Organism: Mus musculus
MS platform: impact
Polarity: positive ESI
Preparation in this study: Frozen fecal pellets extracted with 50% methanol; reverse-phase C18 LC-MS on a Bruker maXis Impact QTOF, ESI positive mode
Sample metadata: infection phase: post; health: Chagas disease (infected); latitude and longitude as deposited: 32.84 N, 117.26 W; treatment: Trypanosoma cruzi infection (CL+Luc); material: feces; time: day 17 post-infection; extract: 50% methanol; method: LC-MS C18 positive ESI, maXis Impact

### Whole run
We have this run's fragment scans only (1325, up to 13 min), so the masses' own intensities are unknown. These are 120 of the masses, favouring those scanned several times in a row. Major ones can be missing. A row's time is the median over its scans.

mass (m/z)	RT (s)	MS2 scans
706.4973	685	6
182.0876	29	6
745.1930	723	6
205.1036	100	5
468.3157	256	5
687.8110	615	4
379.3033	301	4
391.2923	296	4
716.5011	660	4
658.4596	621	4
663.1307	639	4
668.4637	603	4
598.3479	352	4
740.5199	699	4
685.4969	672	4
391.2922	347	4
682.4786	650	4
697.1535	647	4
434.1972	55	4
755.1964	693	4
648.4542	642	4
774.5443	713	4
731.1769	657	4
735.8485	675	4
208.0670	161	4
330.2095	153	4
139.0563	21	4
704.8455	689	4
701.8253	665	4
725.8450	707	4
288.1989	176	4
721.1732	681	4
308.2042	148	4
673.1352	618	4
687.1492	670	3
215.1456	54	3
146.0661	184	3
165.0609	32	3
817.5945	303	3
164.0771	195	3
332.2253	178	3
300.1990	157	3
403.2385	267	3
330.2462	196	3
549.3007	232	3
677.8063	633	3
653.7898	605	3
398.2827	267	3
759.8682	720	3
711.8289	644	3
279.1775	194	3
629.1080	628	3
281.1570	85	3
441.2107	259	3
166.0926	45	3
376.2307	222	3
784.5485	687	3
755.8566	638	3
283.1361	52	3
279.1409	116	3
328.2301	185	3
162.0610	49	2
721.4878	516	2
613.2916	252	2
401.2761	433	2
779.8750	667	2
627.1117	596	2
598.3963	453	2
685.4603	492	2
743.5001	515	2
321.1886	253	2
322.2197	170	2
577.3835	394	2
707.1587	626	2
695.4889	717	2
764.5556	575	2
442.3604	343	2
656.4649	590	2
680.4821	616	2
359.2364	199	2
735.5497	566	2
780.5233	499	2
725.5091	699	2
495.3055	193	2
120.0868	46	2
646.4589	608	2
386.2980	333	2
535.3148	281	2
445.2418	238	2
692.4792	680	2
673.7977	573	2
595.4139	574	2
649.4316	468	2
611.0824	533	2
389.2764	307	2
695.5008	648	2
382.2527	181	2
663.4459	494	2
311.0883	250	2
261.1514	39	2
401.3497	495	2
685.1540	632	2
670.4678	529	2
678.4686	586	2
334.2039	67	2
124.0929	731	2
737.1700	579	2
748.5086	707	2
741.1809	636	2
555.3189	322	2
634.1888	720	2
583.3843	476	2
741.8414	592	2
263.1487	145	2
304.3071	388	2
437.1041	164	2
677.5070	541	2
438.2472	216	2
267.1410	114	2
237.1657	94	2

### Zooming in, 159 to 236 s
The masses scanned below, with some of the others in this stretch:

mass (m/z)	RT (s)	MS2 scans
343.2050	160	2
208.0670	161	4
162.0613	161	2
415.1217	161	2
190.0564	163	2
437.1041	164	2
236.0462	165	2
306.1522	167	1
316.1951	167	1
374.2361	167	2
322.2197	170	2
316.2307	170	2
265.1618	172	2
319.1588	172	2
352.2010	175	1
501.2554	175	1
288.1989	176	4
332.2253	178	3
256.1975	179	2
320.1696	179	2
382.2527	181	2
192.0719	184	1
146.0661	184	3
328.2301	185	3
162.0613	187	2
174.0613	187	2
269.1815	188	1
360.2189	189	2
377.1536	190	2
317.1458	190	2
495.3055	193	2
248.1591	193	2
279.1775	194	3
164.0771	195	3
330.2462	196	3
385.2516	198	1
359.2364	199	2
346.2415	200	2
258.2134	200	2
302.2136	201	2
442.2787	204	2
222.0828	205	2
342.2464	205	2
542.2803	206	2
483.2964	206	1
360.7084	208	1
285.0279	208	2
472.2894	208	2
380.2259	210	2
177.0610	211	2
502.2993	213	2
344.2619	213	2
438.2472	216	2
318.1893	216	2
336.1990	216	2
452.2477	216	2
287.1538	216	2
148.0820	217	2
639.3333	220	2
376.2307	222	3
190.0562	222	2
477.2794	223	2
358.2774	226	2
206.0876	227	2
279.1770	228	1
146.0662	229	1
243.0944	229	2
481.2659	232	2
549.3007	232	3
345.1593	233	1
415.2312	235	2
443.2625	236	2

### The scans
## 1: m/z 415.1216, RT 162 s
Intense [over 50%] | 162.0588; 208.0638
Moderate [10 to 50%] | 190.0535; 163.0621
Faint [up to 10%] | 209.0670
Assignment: The ion at 208.0638 would be the monomer if this is a proton-bound dimer. Tentative formulas, best first: C14H27N2O8S2+, score 0.09. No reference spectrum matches.

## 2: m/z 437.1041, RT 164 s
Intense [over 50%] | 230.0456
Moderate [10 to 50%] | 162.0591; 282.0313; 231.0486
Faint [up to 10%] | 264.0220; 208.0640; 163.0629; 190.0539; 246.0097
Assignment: Tentative formulas, best first: C19H21N2O8S+, score 0.15. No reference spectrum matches.

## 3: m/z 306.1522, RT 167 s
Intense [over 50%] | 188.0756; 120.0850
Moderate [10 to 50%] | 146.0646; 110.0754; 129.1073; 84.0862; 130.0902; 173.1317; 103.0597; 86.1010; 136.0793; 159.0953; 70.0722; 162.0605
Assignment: Tentative formulas, best first: C17H24NO2S+, score 0.11. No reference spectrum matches.

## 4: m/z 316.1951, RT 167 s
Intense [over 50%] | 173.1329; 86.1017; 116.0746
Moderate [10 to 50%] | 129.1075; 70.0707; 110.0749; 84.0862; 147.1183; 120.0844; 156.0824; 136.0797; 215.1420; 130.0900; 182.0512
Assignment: Formula: undetermined. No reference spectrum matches.

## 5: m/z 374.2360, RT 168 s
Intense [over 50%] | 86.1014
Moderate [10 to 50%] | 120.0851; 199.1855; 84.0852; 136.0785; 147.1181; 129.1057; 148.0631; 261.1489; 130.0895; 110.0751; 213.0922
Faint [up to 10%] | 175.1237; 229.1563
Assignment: Formula: undetermined. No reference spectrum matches.

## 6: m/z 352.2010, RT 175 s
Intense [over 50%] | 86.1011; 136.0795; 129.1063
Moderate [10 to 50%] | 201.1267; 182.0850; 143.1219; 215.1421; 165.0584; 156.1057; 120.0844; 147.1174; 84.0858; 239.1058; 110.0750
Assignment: Formula: undetermined. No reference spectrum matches.

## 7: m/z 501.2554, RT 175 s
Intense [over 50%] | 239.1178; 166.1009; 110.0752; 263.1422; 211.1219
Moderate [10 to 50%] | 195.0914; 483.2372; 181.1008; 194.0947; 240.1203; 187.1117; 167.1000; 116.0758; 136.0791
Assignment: Formula: undetermined. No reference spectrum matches.

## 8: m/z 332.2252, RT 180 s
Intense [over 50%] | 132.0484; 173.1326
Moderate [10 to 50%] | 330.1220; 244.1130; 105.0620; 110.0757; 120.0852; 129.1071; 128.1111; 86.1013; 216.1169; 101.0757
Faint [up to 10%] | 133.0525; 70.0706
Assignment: Best ion formula, uncertain: C20H30NO3+. This spectrum alone may not be enough to confirm it. Much of the strong signal is not assigned to this ion.

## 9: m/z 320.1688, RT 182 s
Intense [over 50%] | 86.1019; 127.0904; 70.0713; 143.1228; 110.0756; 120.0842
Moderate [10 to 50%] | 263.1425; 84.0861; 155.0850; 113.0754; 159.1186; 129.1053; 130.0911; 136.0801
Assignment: Formula: undetermined. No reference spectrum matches.

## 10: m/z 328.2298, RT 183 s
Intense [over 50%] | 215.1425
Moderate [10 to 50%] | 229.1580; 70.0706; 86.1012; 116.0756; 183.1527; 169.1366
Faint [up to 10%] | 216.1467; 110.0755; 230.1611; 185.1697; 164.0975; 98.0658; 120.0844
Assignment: Best ion formula, uncertain: C21H30NO2+. This spectrum alone may not be enough to confirm it. Confidence 0.63.
Peaks: 215.1425 C15H19O+ loss of C6H11NO; 229.1580 C16H21O+ loss of C5H9NO

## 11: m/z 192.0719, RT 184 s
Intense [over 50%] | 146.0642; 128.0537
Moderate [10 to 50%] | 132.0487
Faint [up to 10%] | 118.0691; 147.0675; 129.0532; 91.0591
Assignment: Best ion formula, uncertain: C4H10N5O4+. May be an in-source fragment.

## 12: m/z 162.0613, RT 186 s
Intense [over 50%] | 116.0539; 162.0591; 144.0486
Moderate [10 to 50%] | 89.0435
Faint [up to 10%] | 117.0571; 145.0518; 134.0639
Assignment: C6H12NO2S+; most likely C6H11NO2S as [M+H]+. No structure assigned. Confidence 0.85.
Peaks: 89.0435 C4H9S+ loss of C2H3NO2; 116.0539 C5H10NS+ loss of CH2O2; 134.0639 C5H12NOS+ loss of CO; 144.0486 C6H10NOS+ loss of H2O; 162.0591 precursor

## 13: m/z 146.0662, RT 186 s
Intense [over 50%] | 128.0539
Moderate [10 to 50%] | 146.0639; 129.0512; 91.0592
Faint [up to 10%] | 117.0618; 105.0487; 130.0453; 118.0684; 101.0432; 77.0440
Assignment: C6H12NOS+; most likely C6H11NOS as [M+H]+. No structure assigned. Confidence 0.88.
Peaks: 91.0592 C4H11S+ loss of C2HNO; 101.0432 C5H9S+ loss of CH3NO; 118.0684 C5H12NS+ loss of CO; 128.0539 C6H10NS+ loss of H2O; 146.0639 precursor

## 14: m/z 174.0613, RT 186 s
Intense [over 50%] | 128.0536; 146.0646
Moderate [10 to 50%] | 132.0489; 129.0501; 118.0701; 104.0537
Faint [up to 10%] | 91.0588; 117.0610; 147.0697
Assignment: Best ion formula, uncertain: C7H12NO2S+. Confidence 0.51.
Candidates for C7H13NO3S [M+H-H2O]+, with the chance of each: N-acetyl-dl-methionine, CSCCC(NC(C)=O)C(=O)O, p=0.21; none of these, p=0.79
Peaks: 91.0588 C4H11S+ loss of C3HNO2; 104.0537 C4H10NS+ loss of C3H2O2; 118.0701 C5H12NS+ loss of C2O2; 128.0536 C6H10NS+ loss of CH2O2; 132.0489 C5H10NOS+ loss of C2H2O; 146.0646 C6H12NOS+ loss of CO

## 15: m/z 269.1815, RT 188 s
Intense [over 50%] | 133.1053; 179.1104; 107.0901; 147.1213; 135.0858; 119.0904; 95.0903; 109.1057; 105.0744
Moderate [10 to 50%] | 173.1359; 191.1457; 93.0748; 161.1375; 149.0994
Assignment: Formula: undetermined. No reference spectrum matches.

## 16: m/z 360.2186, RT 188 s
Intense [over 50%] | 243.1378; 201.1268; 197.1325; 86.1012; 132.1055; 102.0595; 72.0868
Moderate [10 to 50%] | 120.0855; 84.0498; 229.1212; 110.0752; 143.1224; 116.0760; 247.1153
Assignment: C16H30N3O6+; most likely C16H29N3O6 as [M+H]+. No structure assigned.

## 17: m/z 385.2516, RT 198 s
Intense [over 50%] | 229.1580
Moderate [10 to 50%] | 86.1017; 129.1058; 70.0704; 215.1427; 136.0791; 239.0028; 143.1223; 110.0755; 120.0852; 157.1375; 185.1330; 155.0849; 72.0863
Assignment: Formula: undetermined. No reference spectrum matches.

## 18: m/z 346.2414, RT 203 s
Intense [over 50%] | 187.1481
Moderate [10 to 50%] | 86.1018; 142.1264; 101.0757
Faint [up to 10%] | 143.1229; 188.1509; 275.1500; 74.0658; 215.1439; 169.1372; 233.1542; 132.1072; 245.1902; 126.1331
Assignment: Best ion formula, uncertain: C21H32NO3+. This scan alone may not settle the call. Confidence 0.65.
Peaks: 187.1481 C14H19+ loss of C7H13NO3; 215.1439 C15H19O+ loss of C6H13NO2

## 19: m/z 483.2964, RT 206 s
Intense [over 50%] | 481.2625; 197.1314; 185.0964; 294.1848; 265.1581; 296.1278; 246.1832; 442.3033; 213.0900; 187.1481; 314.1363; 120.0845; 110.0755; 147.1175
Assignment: Formula: undetermined. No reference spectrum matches.

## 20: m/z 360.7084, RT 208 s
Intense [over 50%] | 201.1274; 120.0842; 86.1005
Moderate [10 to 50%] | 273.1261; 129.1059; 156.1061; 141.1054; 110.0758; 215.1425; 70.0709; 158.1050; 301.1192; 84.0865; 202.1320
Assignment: Formula: undetermined. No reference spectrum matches.

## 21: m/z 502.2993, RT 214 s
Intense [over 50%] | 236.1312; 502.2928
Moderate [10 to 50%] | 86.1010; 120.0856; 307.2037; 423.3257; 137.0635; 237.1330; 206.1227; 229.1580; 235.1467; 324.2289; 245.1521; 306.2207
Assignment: Formula: undetermined. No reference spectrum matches.

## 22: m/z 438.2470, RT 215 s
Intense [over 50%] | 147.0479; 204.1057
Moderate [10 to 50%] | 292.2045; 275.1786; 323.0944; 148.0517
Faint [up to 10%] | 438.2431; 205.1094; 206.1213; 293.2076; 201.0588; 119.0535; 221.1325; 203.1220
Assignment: Tentative formulas, best first: C22H36N3O4S+, score 0.11. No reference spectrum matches.

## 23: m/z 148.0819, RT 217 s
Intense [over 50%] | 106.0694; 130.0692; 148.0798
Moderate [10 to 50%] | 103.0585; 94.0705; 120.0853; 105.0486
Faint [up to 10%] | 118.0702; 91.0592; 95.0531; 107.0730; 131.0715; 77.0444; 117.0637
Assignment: C6H14NOS+; most likely C6H13NOS as [M+H]+. No structure assigned. Confidence 0.83.
Peaks: 91.0592 C4H11S+ loss of C2H3NO; 103.0585 C5H11S+ loss of CH3NO; 106.0694 C4H12NS+ loss of C2H2O; 118.0702 C5H12NS+ loss of CH2O; 120.0853 C5H14NS+ loss of CO; 130.0692 C6H12NS+ loss of H2O; 148.0798 precursor

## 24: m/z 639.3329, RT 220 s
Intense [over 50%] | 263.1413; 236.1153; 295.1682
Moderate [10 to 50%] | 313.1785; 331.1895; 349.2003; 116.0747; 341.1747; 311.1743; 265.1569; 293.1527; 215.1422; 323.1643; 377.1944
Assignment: Best ion formula, uncertain: C30H47N4O11+. This scan alone may not settle the call. Confidence 0.54.
Peaks: 236.1153 C9H18NO6+; 263.1413 C14H19N2O3+; 265.1569 C14H21N2O3+; 295.1682 C15H23N2O4+; 313.1785 C15H25N2O5+; 377.1944 C16H29N2O8+

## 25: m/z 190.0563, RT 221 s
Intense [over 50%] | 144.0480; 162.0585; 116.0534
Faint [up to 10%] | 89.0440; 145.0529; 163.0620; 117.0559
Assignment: C7H12NO3S+; most likely C7H11NO3S as [M+H]+. No structure assigned. Confidence 0.89. Likely class: Carboxylic acids and derivatives.
Peaks: 89.0440 C4H9S+ loss of C3H3NO3; 116.0534 C5H10NS+ loss of C2H2O3; 144.0480 C6H10NOS+ loss of CH2O2; 162.0585 C6H12NO2S+ loss of CO

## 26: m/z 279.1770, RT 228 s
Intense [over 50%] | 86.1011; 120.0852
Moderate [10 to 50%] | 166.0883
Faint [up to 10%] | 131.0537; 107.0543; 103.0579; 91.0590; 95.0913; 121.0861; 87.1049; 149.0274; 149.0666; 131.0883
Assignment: Best ion formula, uncertain: C20H23O+. May be an in-source fragment. Much of the strong signal is not assigned to this ion.

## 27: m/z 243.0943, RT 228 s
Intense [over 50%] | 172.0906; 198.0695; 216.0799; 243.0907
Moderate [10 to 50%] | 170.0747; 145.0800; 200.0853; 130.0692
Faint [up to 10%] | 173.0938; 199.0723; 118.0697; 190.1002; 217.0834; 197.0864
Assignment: Tentative formulas, best first: C9H15N4O2S+, score 0.11. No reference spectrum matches.

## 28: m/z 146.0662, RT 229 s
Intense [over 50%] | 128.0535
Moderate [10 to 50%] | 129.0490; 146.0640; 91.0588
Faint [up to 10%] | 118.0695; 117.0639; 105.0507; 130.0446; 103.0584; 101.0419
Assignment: C6H12NOS+; most likely C6H11NOS as [M+H]+. No structure assigned. Confidence 0.88.
Peaks: 91.0588 C4H11S+ loss of C2HNO; 101.0419 C5H9S+ loss of CH3NO; 103.0584 C5H11S+ loss of HNCO; 118.0695 C5H12NS+ loss of CO; 128.0535 C6H10NS+ loss of H2O; 146.0640 precursor

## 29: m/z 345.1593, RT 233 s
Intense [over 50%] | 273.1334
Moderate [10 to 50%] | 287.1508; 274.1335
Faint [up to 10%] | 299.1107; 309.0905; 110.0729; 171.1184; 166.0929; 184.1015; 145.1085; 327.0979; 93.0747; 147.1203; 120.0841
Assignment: Formula: undetermined. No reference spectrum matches.

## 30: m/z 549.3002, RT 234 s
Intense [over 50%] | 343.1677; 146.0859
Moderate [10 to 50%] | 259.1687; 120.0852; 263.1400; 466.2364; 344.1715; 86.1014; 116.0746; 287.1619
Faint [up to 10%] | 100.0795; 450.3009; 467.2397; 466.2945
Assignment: Best ion formula, uncertain: C27H41N4O8+. This scan alone may not settle the call. Confidence 0.52.
Peaks: 263.1400 C14H19N2O3+; 287.1619 C13H23N2O5+; 343.1677 C19H23N2O4+; 450.3009 C24H40N3O5+ loss of C3HNO3; 466.2364 C26H32N3O5+; 466.2945 C24H40N3O6+ loss of C3HNO2

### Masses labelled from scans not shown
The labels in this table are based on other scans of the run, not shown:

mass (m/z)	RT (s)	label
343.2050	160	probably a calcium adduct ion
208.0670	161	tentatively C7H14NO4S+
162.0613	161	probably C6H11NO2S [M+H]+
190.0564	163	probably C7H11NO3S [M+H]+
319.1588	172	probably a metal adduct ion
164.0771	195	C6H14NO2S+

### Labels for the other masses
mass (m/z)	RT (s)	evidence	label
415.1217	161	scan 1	not assigned
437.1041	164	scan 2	not assigned
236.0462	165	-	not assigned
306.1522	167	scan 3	not assigned
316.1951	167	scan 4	not assigned
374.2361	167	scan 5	not assigned
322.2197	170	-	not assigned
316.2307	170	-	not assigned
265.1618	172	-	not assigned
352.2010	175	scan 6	not assigned
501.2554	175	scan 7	not assigned
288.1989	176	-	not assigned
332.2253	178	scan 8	tentatively C20H30NO3+ (the spectrum may be mixed)
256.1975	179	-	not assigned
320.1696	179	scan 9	not assigned
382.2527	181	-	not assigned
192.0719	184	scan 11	tentatively C4H10N5O4+
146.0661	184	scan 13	probably C6H11NOS [M+H]+
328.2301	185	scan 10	tentatively C21H30NO2+
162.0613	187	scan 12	probably C6H11NO2S [M+H]+
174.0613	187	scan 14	tentatively C7H12NO2S+
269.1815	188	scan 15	not assigned
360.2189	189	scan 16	probably C16H29N3O6 [M+H]+
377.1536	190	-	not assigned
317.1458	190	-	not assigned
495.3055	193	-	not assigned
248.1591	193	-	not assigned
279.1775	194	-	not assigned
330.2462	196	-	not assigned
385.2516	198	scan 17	not assigned
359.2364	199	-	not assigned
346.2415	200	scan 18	tentatively C21H32NO3+
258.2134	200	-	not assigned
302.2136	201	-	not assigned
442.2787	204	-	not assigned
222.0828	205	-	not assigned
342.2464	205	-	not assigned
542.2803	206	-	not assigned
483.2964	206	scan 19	not assigned
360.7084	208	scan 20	not assigned
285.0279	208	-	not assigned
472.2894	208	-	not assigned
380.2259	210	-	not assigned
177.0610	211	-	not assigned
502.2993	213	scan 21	not assigned
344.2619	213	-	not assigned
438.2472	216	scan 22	not assigned
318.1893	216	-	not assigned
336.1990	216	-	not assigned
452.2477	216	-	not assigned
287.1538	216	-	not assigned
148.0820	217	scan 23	probably C6H13NOS [M+H]+
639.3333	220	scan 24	tentatively C30H47N4O11+
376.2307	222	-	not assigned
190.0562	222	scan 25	probably C7H11NO3S [M+H]+
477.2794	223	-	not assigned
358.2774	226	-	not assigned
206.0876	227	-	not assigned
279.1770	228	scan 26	tentatively C20H23O+ (the spectrum may be mixed)
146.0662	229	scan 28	probably C6H11NOS [M+H]+
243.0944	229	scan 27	not assigned
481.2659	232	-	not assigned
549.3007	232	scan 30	tentatively C27H41N4O8+
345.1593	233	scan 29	not assigned
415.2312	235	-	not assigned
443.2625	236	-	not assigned